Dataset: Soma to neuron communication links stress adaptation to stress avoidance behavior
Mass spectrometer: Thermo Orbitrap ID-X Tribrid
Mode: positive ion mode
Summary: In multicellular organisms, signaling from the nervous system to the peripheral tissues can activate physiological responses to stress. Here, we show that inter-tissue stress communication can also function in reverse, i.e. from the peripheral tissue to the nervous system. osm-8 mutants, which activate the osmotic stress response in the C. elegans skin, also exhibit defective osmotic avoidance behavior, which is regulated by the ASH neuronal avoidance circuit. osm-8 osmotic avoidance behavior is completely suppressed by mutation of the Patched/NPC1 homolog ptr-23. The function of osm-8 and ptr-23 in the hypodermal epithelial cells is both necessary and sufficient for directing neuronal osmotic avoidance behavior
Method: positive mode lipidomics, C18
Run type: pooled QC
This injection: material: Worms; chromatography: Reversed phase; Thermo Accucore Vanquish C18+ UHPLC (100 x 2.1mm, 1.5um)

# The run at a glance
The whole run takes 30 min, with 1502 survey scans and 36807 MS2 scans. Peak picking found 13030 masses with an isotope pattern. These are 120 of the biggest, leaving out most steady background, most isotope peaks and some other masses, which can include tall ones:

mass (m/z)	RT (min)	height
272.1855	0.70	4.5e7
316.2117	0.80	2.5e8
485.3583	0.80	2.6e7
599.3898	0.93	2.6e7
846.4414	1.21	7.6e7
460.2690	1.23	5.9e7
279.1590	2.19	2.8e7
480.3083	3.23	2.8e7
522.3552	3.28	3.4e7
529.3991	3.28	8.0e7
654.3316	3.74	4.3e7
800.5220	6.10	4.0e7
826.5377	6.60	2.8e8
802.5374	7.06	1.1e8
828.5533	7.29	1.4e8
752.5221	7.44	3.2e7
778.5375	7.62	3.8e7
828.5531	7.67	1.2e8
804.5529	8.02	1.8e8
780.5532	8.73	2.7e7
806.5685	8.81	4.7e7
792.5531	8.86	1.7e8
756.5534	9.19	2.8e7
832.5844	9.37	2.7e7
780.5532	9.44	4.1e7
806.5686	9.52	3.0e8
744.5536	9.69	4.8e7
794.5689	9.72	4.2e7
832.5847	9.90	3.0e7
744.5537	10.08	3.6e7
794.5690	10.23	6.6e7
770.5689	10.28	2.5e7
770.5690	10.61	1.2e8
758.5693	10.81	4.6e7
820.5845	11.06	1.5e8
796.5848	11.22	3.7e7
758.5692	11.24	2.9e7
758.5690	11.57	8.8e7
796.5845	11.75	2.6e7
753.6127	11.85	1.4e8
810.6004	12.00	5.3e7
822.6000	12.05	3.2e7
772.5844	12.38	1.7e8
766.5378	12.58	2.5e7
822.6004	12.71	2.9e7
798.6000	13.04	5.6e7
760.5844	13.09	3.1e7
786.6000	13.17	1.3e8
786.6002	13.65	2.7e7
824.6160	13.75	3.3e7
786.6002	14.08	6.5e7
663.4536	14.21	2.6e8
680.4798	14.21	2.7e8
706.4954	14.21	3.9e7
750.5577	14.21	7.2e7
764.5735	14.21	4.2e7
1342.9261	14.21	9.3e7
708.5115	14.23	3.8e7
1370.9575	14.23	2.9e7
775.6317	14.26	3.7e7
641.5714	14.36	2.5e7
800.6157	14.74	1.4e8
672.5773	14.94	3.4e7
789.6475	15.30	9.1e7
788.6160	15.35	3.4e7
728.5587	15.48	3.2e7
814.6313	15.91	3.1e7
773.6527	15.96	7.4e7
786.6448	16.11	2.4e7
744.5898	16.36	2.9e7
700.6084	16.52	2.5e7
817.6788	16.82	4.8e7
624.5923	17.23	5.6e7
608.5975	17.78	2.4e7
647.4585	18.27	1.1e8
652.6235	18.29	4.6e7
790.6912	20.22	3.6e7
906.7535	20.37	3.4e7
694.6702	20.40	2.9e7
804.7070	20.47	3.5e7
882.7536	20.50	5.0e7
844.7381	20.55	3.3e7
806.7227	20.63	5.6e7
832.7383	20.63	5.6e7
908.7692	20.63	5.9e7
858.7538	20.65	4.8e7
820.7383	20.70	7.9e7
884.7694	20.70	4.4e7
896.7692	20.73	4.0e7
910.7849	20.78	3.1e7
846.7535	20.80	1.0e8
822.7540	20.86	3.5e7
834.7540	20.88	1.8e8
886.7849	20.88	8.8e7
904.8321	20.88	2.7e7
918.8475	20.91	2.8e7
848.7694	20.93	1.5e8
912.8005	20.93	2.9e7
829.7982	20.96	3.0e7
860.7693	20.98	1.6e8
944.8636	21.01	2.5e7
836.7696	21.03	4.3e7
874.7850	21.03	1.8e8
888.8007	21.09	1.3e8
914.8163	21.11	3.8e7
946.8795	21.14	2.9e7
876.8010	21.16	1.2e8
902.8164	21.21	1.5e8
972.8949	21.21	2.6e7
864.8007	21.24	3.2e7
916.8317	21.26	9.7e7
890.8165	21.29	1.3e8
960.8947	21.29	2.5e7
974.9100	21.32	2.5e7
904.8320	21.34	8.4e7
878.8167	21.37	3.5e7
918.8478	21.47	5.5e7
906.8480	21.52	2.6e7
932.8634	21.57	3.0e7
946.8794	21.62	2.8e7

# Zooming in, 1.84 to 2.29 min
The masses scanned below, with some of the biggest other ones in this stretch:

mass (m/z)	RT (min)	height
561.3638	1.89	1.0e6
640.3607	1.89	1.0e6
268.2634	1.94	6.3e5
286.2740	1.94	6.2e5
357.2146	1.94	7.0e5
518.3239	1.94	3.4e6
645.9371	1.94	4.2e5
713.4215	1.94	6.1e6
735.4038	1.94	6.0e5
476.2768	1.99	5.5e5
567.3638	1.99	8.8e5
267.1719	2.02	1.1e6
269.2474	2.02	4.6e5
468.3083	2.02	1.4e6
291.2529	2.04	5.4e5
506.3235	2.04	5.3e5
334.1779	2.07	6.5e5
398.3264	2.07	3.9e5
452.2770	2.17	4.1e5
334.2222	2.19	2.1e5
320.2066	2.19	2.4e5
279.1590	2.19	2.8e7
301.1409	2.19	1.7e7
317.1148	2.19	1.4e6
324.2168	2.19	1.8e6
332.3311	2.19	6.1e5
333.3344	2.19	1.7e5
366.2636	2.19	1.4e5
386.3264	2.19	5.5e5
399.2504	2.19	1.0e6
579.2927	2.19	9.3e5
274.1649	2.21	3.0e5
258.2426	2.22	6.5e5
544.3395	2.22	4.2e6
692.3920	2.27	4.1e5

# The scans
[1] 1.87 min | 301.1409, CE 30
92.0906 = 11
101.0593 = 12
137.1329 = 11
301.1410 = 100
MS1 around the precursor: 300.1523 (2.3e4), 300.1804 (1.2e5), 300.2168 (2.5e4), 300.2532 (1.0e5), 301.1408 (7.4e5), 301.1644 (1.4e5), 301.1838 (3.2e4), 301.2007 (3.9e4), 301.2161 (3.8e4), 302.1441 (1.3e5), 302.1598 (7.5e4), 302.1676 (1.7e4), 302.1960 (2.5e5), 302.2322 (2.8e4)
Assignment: Ion formula C16H22NaO4+; adduct and structure open. This scan alone may not settle the call.
Assigned peaks: 301.1410 C16H22NaO4+ precursor; 137.1329 C10H17+; 101.0593 C5H9O2+

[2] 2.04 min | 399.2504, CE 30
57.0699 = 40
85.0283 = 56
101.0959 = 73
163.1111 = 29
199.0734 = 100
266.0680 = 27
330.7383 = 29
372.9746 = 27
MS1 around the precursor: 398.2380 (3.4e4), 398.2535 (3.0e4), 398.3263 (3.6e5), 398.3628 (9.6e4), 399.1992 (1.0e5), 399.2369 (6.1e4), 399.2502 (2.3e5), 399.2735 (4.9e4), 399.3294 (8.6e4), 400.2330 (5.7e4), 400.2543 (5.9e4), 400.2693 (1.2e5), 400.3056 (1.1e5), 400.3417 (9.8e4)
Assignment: Tri(butoxyethyl)phosphate, CCCCOCCOP(=O)(OCCOCCCC)OCCOCCCC; C18H39O7P, [M+H]+. No standard was run. Class: Organic phosphoric acids and derivatives.
Assigned peaks: 199.0734 C6H16O5P+; 163.1111 C11H15O+; 101.0959 C6H13O+ from *CCOCCCC; 85.0283 C4H5O2+; 57.0699 C4H9+ from *CCCC
Chance of each structure for C18H39O7P [M+H]+: Tri(butoxyethyl)phosphate, CCCCOCCOP(=O)(OCCOCCCC)OCCOCCCC: 0.96; other: 0.04

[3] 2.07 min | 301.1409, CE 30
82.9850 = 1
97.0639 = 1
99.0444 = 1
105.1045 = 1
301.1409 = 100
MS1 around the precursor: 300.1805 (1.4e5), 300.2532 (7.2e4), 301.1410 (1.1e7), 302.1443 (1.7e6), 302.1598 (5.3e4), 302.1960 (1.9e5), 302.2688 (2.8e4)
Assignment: Ion formula probably C16H22NaO4+. This scan alone may not settle the call.

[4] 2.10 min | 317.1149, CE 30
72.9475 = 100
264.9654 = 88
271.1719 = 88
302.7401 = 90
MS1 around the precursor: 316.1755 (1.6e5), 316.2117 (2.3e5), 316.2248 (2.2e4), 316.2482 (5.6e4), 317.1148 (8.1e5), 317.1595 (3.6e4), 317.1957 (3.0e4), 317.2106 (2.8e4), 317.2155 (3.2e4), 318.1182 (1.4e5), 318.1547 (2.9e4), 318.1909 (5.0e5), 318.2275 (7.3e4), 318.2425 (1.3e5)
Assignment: This mass peaks at the same time as that of scan 1, and the two masses fit one molecule, C16H22O4, as [M+Na]+ there and [M+K]+ here. The ion is then C16H22KO4+.

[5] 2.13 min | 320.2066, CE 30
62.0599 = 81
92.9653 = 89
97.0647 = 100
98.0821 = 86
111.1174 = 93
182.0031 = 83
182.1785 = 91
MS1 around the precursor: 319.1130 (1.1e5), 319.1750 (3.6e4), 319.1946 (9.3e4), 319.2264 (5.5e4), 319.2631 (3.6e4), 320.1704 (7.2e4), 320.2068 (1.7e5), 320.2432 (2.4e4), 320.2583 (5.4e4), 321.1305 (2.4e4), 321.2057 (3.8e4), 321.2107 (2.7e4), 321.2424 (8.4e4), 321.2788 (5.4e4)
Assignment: Ion formula C15H30NO6+; adduct and structure open. This scan alone may not settle the call.

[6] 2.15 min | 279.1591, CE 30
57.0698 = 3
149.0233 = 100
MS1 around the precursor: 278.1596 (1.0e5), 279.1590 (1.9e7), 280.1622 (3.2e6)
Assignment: This mass peaks at the same time as that of scan 1, and together they fit one molecule, C16H22O4, as [M+Na]+ there and [M+H]+ here. That would make the ion C16H23O4+.
Assigned peaks: 149.0233 C8H5O3+
Chance of each structure for C16H22O4 [M+H]+: Dibutyl phthalate, CCCCOC(=O)c1ccccc1C(=O)OCCCC: 0.32; Butyl isobutyl phthalate, CCCCOC(=O)c1ccccc1C(=O)OCC(C)C: 0.06; Octyl hydrogen phthalate, CCCCCCCCOC(=O)c1ccccc1C(=O)O: 0.05; Diisobutyl phthalate, CC(C)COC(=O)c1ccccc1C(=O)OCC(C)C: 0.03; other: 0.54

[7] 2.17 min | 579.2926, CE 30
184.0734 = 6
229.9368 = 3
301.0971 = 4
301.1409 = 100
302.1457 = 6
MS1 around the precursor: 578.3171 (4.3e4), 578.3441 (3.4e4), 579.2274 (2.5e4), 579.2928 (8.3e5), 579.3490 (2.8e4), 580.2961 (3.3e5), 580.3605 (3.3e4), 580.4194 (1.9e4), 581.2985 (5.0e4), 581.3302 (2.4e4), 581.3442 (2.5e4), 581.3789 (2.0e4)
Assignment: Elutes with scan 6, and together they fit one molecule, C16H22O4, as [M+H]+ there and [2M+Na]+ here. That would make the ion C32H44NaO8+.
Assigned peaks: 301.1409 C16H22NaO4+

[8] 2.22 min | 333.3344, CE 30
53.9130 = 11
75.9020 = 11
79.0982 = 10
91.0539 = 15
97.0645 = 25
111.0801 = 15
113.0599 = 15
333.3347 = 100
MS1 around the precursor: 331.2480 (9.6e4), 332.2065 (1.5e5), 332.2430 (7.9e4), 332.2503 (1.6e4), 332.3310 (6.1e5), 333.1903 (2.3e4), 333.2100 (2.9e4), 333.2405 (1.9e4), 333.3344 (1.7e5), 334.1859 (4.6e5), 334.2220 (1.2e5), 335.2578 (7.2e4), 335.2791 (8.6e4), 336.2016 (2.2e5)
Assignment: Ion formula C23H42N+; adduct and structure open. The selected precursor is its M+1 isotope peak.

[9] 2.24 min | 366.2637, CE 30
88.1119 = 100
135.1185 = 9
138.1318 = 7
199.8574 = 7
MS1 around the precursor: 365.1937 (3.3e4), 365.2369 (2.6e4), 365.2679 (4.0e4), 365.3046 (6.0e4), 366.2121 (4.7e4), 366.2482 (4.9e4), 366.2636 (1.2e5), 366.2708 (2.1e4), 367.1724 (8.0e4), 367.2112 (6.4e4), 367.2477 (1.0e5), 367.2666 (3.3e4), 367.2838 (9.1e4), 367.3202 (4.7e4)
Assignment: Ion formula probably C21H36NO4+. The spectrum may be mixed.
Assigned peaks: 88.1119 C5H14N+

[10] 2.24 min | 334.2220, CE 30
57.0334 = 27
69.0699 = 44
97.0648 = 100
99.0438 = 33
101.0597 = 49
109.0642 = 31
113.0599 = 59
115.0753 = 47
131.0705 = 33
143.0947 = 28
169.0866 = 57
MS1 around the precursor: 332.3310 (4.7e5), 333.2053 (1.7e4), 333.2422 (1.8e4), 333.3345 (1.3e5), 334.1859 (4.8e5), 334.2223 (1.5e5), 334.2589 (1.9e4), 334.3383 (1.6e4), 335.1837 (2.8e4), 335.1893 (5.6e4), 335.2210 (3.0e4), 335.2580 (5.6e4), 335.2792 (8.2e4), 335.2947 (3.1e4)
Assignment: Ion formula C16H32NO6+; adduct and structure open.
Assigned peaks: 169.0866 C9H13O3+; 131.0705 C6H11O3+; 115.0753 C6H11O2+; 113.0599 C6H9O2+; 109.0642 C7H9O+; 101.0597 C5H9O2+; 99.0438 C5H7O2+; 97.0648 C6H9O+; 69.0699 C5H9+; 57.0334 C3H5O+

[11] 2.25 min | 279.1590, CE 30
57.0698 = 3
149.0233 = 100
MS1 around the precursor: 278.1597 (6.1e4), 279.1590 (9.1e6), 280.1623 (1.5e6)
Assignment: This mass peaks at the same time as that of scan 1, and the two masses fit one molecule, C16H22O4, as [M+Na]+ there and [M+H]+ here. [M+H]+ of C16H22O4; a weak lead is Dibutyl phthalate, CCCCOC(=O)c1ccccc1C(=O)OCCCC or something close to it.
Assigned peaks: 149.0233 C8H5O3+

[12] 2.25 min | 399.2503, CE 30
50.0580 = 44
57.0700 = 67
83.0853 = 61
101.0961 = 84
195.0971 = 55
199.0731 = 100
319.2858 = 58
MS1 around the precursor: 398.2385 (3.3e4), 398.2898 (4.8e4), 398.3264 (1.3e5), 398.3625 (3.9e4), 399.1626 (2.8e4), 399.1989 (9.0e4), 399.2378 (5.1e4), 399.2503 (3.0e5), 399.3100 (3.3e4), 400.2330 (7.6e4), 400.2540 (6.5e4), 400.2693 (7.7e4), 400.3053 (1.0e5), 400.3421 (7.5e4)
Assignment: Tentatively Tri(butoxyethyl)phosphate, CCCCOCCOP(=O)(OCCOCCCC)OCCOCCCC (C18H39O7P, [M+H]+). Class: Organic phosphoric acids and derivatives.
Assigned peaks: 199.0731 C6H16O5P+; 101.0961 C6H13O+; 83.0853 C6H11+; 57.0700 C4H9+
Chance of each structure for C18H39O7P [M+H]+: Tri(butoxyethyl)phosphate, CCCCOCCOP(=O)(OCCOCCCC)OCCOCCCC: 0.62; tris(4-ethoxybutyl) phosphate, CCOCCCCOP(=O)(OCCCCOCC)OCCCCOCC: 0.05; other: 0.33

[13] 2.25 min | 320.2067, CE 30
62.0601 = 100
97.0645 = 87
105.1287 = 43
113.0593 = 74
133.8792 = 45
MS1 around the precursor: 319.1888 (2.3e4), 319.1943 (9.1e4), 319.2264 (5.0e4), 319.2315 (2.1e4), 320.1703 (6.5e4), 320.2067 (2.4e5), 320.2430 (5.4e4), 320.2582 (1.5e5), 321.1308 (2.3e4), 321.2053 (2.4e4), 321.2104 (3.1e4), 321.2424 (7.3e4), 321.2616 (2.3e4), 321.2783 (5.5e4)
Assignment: Ion formula C15H30NO6+; adduct and structure open.
Assigned peaks: 113.0593 C6H9O2+; 97.0645 C6H9O+; 62.0601 C2H8NO+

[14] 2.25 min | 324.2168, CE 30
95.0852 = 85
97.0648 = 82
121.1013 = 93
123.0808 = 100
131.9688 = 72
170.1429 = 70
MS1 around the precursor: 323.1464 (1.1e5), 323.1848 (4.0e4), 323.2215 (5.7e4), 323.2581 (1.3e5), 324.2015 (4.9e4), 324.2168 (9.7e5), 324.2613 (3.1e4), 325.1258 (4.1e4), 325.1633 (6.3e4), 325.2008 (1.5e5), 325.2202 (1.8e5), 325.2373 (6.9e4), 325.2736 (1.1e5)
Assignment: Ion formula probably C18H30NO4+.
Assigned peaks: 123.0808 C8H11O+; 121.1013 C9H13+; 97.0648 C6H9O+; 95.0852 C7H11+

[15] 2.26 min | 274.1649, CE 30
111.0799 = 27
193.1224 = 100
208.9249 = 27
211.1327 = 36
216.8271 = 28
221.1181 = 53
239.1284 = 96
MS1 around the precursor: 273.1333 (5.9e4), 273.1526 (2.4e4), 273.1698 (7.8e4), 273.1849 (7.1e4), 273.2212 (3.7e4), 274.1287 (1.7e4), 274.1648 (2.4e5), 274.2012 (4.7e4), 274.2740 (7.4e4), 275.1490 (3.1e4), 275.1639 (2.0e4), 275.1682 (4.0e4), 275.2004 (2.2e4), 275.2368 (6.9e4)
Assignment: Ion C13H24NO5+, likely [M+NH4]+ of C13H20O5; structure open.

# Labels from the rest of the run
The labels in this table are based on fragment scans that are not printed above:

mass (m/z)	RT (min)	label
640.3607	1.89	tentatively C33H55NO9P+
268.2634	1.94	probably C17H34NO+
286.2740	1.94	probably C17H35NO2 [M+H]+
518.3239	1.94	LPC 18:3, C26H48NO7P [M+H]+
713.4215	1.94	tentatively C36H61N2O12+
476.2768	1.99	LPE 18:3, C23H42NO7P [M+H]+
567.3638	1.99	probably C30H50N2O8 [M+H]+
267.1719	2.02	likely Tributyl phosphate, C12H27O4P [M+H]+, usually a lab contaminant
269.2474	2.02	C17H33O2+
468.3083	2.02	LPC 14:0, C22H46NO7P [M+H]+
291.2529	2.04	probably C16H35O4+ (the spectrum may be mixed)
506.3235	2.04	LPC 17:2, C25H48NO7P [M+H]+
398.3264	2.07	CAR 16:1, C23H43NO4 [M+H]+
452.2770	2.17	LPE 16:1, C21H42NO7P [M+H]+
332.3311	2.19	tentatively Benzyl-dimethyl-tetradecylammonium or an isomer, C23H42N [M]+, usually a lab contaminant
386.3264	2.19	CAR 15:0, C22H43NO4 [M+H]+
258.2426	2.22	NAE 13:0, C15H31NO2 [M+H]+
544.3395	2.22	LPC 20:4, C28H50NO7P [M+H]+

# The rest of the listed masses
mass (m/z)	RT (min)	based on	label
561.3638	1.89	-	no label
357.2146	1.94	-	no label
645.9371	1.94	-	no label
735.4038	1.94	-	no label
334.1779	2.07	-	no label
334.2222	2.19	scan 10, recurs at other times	C16H32NO6+ (perhaps background, or a peak's tail)
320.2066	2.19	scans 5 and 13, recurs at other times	probably C15H30NO6+ (perhaps background, or a peak's tail)
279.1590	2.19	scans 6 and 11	tentatively Dibutyl phthalate or an isomer, C16H22O4 [M+H]+, usually a lab contaminant
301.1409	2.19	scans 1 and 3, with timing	probably [M+Na]+ of the molecule that gives 279.1590 (tentatively Dibutyl phthalate or an isomer), usually a lab contaminant
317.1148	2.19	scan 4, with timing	probably [M+K]+ of the molecule that gives 279.1590 (tentatively Dibutyl phthalate or an isomer), usually a lab contaminant
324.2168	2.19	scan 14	tentatively C18H30NO4+
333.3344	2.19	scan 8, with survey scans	probably an isotope peak of 332.3311
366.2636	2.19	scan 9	tentatively C21H36NO4+ (the spectrum may be mixed)
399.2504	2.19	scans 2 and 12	Tri(butoxyethyl)phosphate, C18H39O7P [M+H]+, usually a lab contaminant
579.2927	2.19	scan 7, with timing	probably [2M+Na]+ of the molecule that gives 279.1590 (tentatively Dibutyl phthalate or an isomer), usually a lab contaminant
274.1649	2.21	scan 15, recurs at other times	probably C13H20O5 [M+NH4]+ (perhaps background, or a peak's tail)
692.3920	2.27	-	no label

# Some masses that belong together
- At 2.19 min, 4 masses probably come from one molecule, tentatively Dibutyl phthalate or an isomer (C16H22O4), usually a lab contaminant: 279.1590 [M+H]+, 301.1409 [M+Na]+, 317.1148 [M+K]+ and 579.2927 [2M+Na]+.